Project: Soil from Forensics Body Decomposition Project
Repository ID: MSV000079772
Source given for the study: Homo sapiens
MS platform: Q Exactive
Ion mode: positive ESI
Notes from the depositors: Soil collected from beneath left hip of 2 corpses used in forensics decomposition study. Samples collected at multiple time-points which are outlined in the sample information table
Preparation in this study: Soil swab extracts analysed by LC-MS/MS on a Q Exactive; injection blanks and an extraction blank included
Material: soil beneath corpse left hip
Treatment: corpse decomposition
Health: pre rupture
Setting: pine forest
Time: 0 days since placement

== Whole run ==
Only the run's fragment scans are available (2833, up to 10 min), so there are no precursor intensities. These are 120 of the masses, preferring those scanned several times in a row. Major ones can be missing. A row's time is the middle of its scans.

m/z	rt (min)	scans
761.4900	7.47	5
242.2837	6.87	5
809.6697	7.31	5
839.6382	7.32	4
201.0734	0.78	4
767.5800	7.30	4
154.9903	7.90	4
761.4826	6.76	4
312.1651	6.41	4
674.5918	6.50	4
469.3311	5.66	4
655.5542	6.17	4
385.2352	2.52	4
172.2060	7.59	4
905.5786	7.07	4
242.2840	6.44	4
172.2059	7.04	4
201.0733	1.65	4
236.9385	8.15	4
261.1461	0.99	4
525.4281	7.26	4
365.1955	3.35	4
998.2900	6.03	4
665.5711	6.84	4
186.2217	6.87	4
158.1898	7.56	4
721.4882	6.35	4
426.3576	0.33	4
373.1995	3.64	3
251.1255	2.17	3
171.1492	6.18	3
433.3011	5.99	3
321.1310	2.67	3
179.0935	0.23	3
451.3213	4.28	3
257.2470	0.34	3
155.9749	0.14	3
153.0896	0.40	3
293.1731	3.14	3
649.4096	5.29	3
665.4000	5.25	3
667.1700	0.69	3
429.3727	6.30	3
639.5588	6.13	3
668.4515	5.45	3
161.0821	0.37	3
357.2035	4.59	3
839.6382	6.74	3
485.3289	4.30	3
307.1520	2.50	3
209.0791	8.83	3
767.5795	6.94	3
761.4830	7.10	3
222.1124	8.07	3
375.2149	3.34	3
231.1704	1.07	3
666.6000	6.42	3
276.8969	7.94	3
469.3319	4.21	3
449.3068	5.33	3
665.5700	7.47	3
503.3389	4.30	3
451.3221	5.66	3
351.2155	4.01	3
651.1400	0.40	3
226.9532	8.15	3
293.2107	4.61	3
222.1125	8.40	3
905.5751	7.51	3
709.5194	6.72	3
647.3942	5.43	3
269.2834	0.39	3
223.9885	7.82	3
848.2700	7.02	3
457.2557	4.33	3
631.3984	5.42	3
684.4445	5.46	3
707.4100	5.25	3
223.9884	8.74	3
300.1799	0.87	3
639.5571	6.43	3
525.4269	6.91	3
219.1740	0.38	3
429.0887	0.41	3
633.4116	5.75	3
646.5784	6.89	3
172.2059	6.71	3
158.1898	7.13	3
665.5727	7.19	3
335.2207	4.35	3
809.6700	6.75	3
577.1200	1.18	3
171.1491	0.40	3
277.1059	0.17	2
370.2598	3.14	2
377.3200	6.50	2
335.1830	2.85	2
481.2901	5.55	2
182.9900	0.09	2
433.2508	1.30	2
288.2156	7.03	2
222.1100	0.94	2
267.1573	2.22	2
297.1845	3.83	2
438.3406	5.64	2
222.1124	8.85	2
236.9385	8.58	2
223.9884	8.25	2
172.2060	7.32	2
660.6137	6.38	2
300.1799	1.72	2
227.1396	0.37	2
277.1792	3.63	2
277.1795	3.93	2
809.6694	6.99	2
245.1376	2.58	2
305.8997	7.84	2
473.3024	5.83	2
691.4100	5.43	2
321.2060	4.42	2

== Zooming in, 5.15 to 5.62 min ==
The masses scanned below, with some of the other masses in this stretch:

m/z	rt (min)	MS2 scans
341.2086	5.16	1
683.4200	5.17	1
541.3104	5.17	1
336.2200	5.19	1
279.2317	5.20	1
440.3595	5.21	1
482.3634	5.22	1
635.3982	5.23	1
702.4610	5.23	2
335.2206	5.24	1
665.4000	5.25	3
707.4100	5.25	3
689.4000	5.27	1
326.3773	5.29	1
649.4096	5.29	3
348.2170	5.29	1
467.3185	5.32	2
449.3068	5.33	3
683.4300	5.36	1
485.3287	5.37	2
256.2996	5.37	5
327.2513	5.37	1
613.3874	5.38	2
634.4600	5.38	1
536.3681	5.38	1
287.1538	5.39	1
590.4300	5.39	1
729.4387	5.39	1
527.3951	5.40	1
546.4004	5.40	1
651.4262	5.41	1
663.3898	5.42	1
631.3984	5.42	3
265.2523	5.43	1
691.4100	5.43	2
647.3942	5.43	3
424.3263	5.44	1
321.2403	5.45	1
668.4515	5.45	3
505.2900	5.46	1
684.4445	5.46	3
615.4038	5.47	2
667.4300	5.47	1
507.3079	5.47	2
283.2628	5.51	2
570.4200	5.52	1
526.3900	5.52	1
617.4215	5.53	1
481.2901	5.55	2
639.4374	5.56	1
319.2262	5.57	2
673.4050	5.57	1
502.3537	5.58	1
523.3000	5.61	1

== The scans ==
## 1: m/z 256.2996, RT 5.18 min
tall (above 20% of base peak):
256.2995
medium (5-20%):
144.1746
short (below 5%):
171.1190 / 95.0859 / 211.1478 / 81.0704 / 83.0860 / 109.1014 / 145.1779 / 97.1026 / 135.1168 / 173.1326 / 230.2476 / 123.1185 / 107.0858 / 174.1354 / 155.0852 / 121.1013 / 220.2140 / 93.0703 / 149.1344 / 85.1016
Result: Ion formula C17H38N+; adduct and structure open. Confidence 0.99. Class: Organonitrogen compounds.
Annotated peaks: 83.0860: C6H11+; 85.1016: C6H13+; 144.1746: C9H22N+; 256.2995: C17H38N+ precursor

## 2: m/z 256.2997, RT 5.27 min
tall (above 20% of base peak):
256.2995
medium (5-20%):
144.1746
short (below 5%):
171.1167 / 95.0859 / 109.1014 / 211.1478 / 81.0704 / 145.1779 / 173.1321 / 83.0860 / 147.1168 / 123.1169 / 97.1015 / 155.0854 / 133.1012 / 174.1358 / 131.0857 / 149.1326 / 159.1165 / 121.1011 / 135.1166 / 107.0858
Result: Ion formula C17H38N+; adduct and structure open.

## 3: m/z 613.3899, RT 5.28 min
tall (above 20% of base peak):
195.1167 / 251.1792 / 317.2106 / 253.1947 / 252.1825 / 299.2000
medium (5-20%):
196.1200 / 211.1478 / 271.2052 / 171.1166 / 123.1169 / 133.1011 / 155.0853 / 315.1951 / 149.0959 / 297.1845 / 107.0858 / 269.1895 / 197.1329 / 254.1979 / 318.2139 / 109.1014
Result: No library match. Candidate ion formulas, none certain: C28H57N2O12+ 0.08. Low-mass fragments fit 171.1166 C13H15+, 155.0853 C12H11+, 123.1169 C9H15+, 109.1014 C8H13+, 107.0858 C8H11+.

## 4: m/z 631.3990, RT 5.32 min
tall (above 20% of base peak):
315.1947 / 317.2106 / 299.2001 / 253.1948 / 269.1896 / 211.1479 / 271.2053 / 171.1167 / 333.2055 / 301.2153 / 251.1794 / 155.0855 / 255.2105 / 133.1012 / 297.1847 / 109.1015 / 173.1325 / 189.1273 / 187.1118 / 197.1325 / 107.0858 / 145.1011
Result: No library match. Candidate ion formulas, none certain: C40H55O6+ 0.66. The first would be C40H54O6 as [M+H]+. Under C40H55O6+: peaks explained: 333.2055 C20H29O4+, 317.2106 C20H29O3+, 315.1947 C20H27O3+, 301.2153 C20H29O2+, 299.2001 C20H27O2+, 297.1847 C20H25O2+, 271.2053 C19H27O+, 269.1896 C19H25O+, 255.2105 C19H27+, 253.1948 C19H25+, 251.1794 C19H23+, 211.1479 C16H19+, 197.1325 C15H17+, 189.1273 C13H17O+, 187.1118 C13H15O+, 173.1325 C13H17+, 171.1167 C13H15+, 155.0855 C12H11+, 145.1011 C11H13+, 109.1015 C8H13+, 107.0858 C8H11+.

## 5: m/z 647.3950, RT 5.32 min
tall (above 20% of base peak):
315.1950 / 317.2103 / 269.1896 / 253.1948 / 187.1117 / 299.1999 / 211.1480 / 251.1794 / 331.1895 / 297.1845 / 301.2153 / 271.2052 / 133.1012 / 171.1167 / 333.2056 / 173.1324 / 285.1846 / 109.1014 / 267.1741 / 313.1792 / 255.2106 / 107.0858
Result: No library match. Candidate ion formulas, none certain: C40H55O7+ 0.53. The first would be C40H54O7 as [M+H]+. Under C40H55O7+: assigned product ions: 333.2056 C20H29O4+, 331.1895 C20H27O4+, 317.2103 C20H29O3+, 315.1950 C20H27O3+, 313.1792 C20H25O3+, 301.2153 C20H29O2+, 299.1999 C20H27O2+, 297.1845 C20H25O2+, 285.1846 C19H25O2+, 271.2052 C19H27O+, 269.1896 C19H25O+, 267.1741 C19H23O+, 255.2106 C19H27+, 253.1948 C19H25+, 251.1794 C19H23+, 211.1480 C16H19+, 187.1117 C13H15O+, 173.1324 C13H17+, 171.1167 C13H15+, 109.1014 C8H13+, 107.0858 C8H11+.

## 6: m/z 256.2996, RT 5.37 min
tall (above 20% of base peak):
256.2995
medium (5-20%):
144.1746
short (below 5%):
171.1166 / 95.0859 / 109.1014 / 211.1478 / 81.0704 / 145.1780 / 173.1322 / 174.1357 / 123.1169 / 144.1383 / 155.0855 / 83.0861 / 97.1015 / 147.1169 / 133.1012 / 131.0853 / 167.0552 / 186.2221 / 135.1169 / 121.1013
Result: Ion formula C17H38N+; adduct and structure open.

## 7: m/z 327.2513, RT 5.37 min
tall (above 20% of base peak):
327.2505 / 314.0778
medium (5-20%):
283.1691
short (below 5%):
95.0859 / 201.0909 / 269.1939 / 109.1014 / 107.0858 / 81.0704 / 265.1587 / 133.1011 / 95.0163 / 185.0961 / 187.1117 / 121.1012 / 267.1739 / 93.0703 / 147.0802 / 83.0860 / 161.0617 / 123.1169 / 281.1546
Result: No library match. No confident formula. Low-mass fragments fit 123.1169 C9H15+, 109.1014 C8H13+, 107.0858 C8H11+, 95.0859 C7H11+, 93.0703 C7H9+, 83.0860 C6H11+, 81.0704 C6H9+.

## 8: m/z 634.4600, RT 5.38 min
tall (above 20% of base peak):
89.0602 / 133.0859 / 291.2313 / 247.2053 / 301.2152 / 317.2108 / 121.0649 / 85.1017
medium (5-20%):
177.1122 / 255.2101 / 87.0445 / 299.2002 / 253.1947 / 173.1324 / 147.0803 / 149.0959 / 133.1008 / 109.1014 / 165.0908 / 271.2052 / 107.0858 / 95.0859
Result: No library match. No confident formula. Low-mass fragments fit 173.1324 C13H17+, 121.0649 C8H9O+, 109.1014 C8H13+, 107.0858 C8H11+, 95.0859 C7H11+, 89.0602 C4H9O2+, 87.0445 C4H7O2+, 85.1017 C6H13+. Commonly read as 89.0602 (polyethylene glycol unit), though other structures fit.

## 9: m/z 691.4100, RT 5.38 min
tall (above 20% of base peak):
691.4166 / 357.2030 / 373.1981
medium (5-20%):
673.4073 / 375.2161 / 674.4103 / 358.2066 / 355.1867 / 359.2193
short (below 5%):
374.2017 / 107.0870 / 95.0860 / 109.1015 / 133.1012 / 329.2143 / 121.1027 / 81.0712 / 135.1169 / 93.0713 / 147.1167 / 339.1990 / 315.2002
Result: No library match. No confident formula. Low-mass fragments fit 147.1167 C11H15+, 135.1169 C10H15+, 109.1015 C8H13+, 95.0860 C7H11+.

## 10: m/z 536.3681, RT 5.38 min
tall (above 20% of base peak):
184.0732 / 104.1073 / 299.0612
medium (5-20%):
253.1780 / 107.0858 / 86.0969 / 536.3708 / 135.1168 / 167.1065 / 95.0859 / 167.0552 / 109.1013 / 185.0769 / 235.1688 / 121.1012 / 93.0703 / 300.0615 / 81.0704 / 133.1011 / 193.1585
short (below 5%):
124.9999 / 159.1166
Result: Level 3: LPC 19:1 | C27H54NO7P | [M+H]+. Double-bond position and branching are not determined.
Annotated peaks: 81.0704: C6H9+; 86.0969: C5H12N+; 93.0703: C7H9+; 95.0859: C7H11+; 104.1073: C5H14NO+; 107.0858: C8H11+; 109.1013: C8H13+; 124.9999: C2H6O4P+; 135.1168: C10H15+; 159.1166: C12H15+; 167.1065: C10H15O2+; 184.0732: C5H15NO4P+; 193.1585: C13H21O+; 235.1688: C15H23O2+; 536.3708: C27H55NO7P+ precursor

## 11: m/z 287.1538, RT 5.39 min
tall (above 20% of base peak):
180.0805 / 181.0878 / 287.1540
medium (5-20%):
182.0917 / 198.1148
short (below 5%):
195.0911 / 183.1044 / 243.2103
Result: Ion C20H19N2+, likely [M+H]+ of C20H18N2; structure open. Confidence 0.71.
Annotated peaks: 180.0805: C13H10N+; 181.0878: C13H11N+•; 195.0911: C13H11N2+ loss of C7H8; 198.1148: C13H14N2+•; 287.1540: C20H19N2+ precursor

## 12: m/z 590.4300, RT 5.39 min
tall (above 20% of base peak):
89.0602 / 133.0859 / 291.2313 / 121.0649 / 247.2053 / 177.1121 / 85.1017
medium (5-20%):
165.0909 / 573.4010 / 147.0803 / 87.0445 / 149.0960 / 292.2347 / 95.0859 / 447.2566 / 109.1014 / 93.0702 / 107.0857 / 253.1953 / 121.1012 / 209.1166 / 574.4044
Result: Tentatively CCCCCCCCCc1ccc(OCCOCCOCCOCCOCCOCCOCCOCCO)cc1 or a related isomer (C31H56O9, [M+NH4]+). Confidence 0.52. Class: Phenol ethers.
Ranked candidates for C31H56O9 [M+NH4]+: 0.30 CCCCCCCCCc1ccc(OCCOCCOCCOCCOCCOCCOCCOCCO)cc1; 0.20 CCCCCCC(C)(C)c1ccc(OCCOCCOCCOCCOCCOCCOCCOCCO)cc1; 0.50 none of these
Annotated peaks: 85.1017: C6H13+; 87.0445: C4H7O2+; 93.0702: C7H9+; 95.0859: C7H11+; 107.0857: C8H11+; 109.1014: C8H13+; 121.0649: C8H9O+; 147.0803: C10H11O+; 149.0960: C10H13O+; 165.0909: C10H13O2+; 209.1166: C12H17O3+; 247.2053: C17H27O+; 253.1953: C19H25+; 291.2313: C19H31O2+; 573.4010: C31H57O9+ loss of NH3

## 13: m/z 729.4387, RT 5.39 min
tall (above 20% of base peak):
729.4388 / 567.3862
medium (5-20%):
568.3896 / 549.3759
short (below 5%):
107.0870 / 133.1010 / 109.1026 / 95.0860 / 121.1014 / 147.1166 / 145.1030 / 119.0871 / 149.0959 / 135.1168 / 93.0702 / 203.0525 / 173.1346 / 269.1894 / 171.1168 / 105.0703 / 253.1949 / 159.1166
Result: Ion C36H66NaO13+, likely [M+Na]+ of C36H66O13; structure open. Confidence 0.75.
Annotated peaks: 93.0702: C7H9+; 95.0860: C7H11+; 105.0703: C8H9+; 135.1168: C10H15+; 147.1166: C11H15+; 149.0959: C10H13O+; 159.1166: C12H15+; 171.1168: C13H15+; 203.0525: C6H12NaO6+; 253.1949: C19H25+; 269.1894: C19H25O+; 549.3759: C30H54NaO7+; 567.3862: C30H56NaO8+; 729.4388: C36H66NaO13+ precursor

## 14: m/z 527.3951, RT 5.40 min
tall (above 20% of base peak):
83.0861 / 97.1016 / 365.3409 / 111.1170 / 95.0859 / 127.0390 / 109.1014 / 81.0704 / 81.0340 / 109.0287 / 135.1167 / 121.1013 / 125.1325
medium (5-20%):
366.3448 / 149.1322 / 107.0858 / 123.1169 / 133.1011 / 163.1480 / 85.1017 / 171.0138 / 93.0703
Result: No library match. Candidate ion formulas, none certain: C30H55O7+ 0.63. The first would be C30H54O7 as [M+H]+. Under C30H55O7+: fragment formulas: 365.3409 C24H45O2+, 163.1480 C12H19+, 149.1322 C11H17+, 135.1167 C10H15+, 127.0390 C6H7O3+, 125.1325 C9H17+, 123.1169 C9H15+, 111.1170 C8H15+, 109.1014 C8H13+, 109.0287 C6H5O2+, 107.0858 C8H11+, 97.1016 C7H13+, 95.0859 C7H11+, 93.0703 C7H9+, 85.1017 C6H13+, 83.0861 C6H11+, 81.0704 C6H9+, 81.0340 C5H5O+. Neutral losses: C6H10O5 to 365.3409.

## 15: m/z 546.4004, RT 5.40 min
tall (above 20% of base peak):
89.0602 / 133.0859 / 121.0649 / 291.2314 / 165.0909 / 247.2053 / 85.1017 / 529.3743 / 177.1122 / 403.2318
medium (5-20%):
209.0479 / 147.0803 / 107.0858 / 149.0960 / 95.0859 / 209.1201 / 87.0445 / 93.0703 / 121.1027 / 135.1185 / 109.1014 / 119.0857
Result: Tentatively CCCCCCCCCc1ccc(OCCOCCOCCOCCOCCOCCOCCO)cc1 or a related isomer (C29H52O8, [M+NH4]+). Confidence 0.52. Class: Benzene and substituted derivatives.
Ranked candidates for C29H52O8 [M+NH4]+: 0.22 CCCCCCCCCc1ccc(OCCOCCOCCOCCOCCOCCOCCO)cc1; 0.18 CCCCCCC(C)(C)c1ccc(OCCOCCOCCOCCOCCOCCOCCO)cc1; 0.60 none of these
Annotated peaks: 85.1017: C6H13+; 87.0445: C4H7O2+; 93.0703: C7H9+; 95.0859: C7H11+; 107.0858: C8H11+; 109.1014: C8H13+; 119.0857: C9H11+; 121.0649: C8H9O+; 147.0803: C10H11O+; 149.0960: C10H13O+; 165.0909: C10H13O2+; 209.1201: C15H15N+•; 247.2053: C17H27O+; 291.2314: C19H31O2+; 403.2318: C20H35O8+; 529.3743: C29H53O8+ loss of NH3

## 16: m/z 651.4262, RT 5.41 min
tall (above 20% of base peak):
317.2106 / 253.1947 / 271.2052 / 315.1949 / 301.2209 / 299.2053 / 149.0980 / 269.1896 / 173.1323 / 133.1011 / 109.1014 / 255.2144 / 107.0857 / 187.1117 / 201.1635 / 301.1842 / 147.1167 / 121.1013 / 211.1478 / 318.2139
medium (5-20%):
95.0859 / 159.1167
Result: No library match. No confident formula. Low-mass fragments fit 173.1323 C13H17+, 159.1167 C12H15+, 147.1167 C11H15+, 109.1014 C8H13+, 107.0857 C8H11+, 95.0859 C7H11+.

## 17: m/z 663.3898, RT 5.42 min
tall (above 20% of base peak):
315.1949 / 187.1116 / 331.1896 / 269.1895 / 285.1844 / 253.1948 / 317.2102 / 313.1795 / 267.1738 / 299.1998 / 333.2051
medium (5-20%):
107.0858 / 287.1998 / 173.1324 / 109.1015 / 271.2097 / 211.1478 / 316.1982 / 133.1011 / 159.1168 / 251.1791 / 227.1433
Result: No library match. Candidate ion formulas, none certain: C40H55O8+ 0.55. The first would be C40H54O8 as [M+H]+. Under C40H55O8+: fragments: 333.2051 C20H29O4+, 331.1896 C20H27O4+, 317.2102 C20H29O3+, 315.1949 C20H27O3+, 313.1795 C20H25O3+, 299.1998 C20H27O2+, 287.1998 C19H27O2+, 285.1844 C19H25O2+, 269.1895 C19H25O+, 267.1738 C19H23O+, 253.1948 C19H25+, 251.1791 C19H23+, 227.1433 C16H19O+, 211.1478 C16H19+, 187.1116 C13H15O+, 173.1324 C13H17+, 159.1168 C12H15+, 109.1015 C8H13+, 107.0858 C8H11+.

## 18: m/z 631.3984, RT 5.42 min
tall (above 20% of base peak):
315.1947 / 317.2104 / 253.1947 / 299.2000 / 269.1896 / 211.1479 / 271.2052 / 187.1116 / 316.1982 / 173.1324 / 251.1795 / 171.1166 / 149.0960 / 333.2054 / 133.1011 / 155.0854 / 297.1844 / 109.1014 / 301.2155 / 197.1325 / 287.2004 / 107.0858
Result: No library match. Candidate ion formulas, none certain: C40H55O6+ 0.68. The first would be C40H54O6 as [M+H]+. Under C40H55O6+: assigned product ions: 333.2054 C20H29O4+, 317.2104 C20H29O3+, 315.1947 C20H27O3+, 301.2155 C20H29O2+, 299.2000 C20H27O2+, 297.1844 C20H25O2+, 287.2004 C19H27O2+, 271.2052 C19H27O+, 269.1896 C19H25O+, 253.1947 C19H25+, 251.1795 C19H23+, 211.1479 C16H19+, 197.1325 C15H17+, 187.1116 C13H15O+, 173.1324 C13H17+, 171.1166 C13H15+, 155.0854 C12H11+, 149.0960 C10H13O+, 109.1014 C8H13+, 107.0858 C8H11+.

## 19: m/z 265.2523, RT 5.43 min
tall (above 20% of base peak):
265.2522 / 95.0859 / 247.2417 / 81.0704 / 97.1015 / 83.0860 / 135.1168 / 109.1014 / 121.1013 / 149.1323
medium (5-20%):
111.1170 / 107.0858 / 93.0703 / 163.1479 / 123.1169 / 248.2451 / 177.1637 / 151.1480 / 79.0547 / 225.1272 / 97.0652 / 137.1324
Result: Ion formula C18H33O+; adduct and structure open. Confidence 1.00. Class: Fatty Acyls.
Annotated peaks: 79.0547: C6H7+; 81.0704: C6H9+; 83.0860: C6H11+; 93.0703: C7H9+; 95.0859: C7H11+; 97.0652: C6H9O+; 97.1015: C7H13+; 107.0858: C8H11+; 109.1014: C8H13+; 111.1170: C8H15+; 123.1169: C9H15+; 135.1168: C10H15+; 137.1324: C10H17+; 149.1323: C11H17+; 151.1480: C11H19+; 163.1479: C12H19+; 177.1637: C13H21+ loss of C5H12O; 247.2417: C18H31+ loss of H2O; 265.2522: C18H33O+ precursor

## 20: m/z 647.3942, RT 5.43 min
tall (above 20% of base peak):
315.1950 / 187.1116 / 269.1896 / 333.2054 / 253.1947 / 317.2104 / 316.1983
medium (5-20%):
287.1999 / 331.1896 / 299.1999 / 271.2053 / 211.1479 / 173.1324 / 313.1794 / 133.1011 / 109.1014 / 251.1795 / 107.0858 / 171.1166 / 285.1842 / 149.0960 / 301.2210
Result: Tentative composition C40H55O7+. Another ion of the same compound would help confirm this. Confidence 0.76.
Annotated peaks: 107.0858: C8H11+; 109.1014: C8H13+; 149.0960: C10H13O+; 171.1166: C13H15+; 173.1324: C13H17+; 187.1116: C13H15O+; 211.1479: C16H19+; 251.1795: C19H23+; 253.1947: C19H25+; 269.1896: C19H25O+; 271.2053: C19H27O+; 285.1842: C19H25O2+; 287.1999: C19H27O2+; 299.1999: C20H27O2+; 313.1794: C20H25O3+; 315.1950: C20H27O3+; 317.2104: C20H29O3+; 331.1896: C20H27O4+; 333.2054: C20H29O4+

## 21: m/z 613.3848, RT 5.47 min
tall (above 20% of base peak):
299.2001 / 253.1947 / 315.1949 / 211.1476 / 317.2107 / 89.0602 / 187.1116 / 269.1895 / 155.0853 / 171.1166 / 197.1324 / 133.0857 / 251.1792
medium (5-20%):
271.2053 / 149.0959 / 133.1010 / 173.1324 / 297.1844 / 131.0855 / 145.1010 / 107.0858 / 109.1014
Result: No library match. Candidate ion formulas, none certain: C33H58O8P+ 0.31; C35H53N2O7+ 0.19. Low-mass fragments fit 173.1324 C13H17+, 171.1166 C13H15+, 155.0853 C12H11+, 145.1010 C11H13+, 131.0855 C10H11+, 109.1014 C8H13+, 107.0858 C8H11+, 89.0602 C4H9O2+. Commonly read as 89.0602 (polyethylene glycol unit), though other structures fit.

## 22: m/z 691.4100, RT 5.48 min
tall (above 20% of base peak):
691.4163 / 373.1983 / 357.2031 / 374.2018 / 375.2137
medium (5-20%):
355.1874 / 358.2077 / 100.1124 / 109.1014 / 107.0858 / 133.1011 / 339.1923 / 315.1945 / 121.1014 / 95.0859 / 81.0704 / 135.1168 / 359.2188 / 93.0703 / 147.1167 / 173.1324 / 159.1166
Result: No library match. No confident formula. Low-mass fragments fit 173.1324 C13H17+, 159.1166 C12H15+, 147.1167 C11H15+, 135.1168 C10H15+, 109.1014 C8H13+, 107.0858 C8H11+, 100.1124 C6H14N+, 95.0859 C7H11+, 93.0703 C7H9+, 81.0704 C6H9+.

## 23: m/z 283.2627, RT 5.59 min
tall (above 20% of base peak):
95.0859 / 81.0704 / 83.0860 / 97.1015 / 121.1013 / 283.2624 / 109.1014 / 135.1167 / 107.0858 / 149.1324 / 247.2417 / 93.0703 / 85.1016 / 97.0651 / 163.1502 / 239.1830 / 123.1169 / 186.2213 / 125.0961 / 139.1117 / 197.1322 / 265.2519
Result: Tentative: FA 18:1 (C18H34O2, [M+H]+). Double-bond position and branching are not determined.
Annotated peaks: 81.0704: C6H9+; 83.0860: C6H11+; 85.1016: C6H13+; 93.0703: C7H9+; 95.0859: C7H11+; 97.0651: C6H9O+; 97.1015: C7H13+; 107.0858: C8H11+; 109.1014: C8H13+; 123.1169: C9H15+; 125.0961: C8H13O+; 135.1167: C10H15+; 139.1117: C9H15O+; 149.1324: C11H17+; 247.2417: C18H31+ loss of 2 H2O; 265.2519: C18H33O+ loss of H2O; 283.2624: C18H35O2+ precursor

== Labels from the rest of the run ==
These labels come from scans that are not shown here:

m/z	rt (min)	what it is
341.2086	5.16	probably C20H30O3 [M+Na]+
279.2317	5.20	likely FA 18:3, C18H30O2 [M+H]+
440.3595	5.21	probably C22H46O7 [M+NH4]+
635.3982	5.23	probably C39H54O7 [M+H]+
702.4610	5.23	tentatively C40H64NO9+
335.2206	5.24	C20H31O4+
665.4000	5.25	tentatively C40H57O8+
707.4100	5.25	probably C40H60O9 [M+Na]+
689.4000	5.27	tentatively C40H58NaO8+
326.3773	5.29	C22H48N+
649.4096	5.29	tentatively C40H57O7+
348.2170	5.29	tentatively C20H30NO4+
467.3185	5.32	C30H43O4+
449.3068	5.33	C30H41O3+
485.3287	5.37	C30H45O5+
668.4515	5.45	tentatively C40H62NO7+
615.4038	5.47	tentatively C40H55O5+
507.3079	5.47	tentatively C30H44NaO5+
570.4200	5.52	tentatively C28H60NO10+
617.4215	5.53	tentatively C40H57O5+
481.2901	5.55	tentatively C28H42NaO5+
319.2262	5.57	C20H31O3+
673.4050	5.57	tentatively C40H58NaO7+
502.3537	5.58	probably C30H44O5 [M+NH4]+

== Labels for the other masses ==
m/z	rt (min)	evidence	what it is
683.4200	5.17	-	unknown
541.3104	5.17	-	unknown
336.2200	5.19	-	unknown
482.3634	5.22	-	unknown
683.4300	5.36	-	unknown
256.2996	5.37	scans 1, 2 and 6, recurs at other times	C17H38N+ (perhaps background, or a peak's tail)
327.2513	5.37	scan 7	unknown
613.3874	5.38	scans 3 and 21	unknown
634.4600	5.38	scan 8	unknown
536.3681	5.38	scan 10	LPC 19:1, C27H54NO7P [M+H]+
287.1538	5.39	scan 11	probably C20H18N2 [M+H]+
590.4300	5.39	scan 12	tentatively CCCCCCCCCc1ccc(OCCOCCOCCOCCOCCOCCOCCOCCO)cc1 or an isomer, C31H56O9 [M+NH4]+, usually a lab contaminant
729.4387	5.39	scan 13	probably C36H66O13 [M+Na]+
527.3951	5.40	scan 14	unknown
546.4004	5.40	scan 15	tentatively CCCCCCCCCc1ccc(OCCOCCOCCOCCOCCOCCOCCO)cc1 or an isomer, C29H52O8 [M+NH4]+, usually a lab contaminant
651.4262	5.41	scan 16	unknown
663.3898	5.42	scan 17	unknown
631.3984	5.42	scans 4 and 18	unknown
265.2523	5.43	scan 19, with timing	probably [M+H-H2O]+ of the molecule that gives 283.2628 (tentatively FA 18:1 or an isomer)
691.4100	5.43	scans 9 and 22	unknown
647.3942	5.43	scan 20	tentatively C40H55O7+
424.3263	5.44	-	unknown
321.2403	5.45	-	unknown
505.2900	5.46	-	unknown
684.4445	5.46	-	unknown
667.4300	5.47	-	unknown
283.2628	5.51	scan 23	tentatively FA 18:1 or an isomer, C18H34O2 [M+H]+
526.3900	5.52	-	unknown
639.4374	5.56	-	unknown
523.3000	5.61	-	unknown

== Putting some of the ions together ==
- At 5.51 min, 2 masses probably come from one molecule, tentatively FA 18:1 or an isomer (C18H34O2): 283.2628 [M+H]+ and 265.2523 [M+H-H2O]+.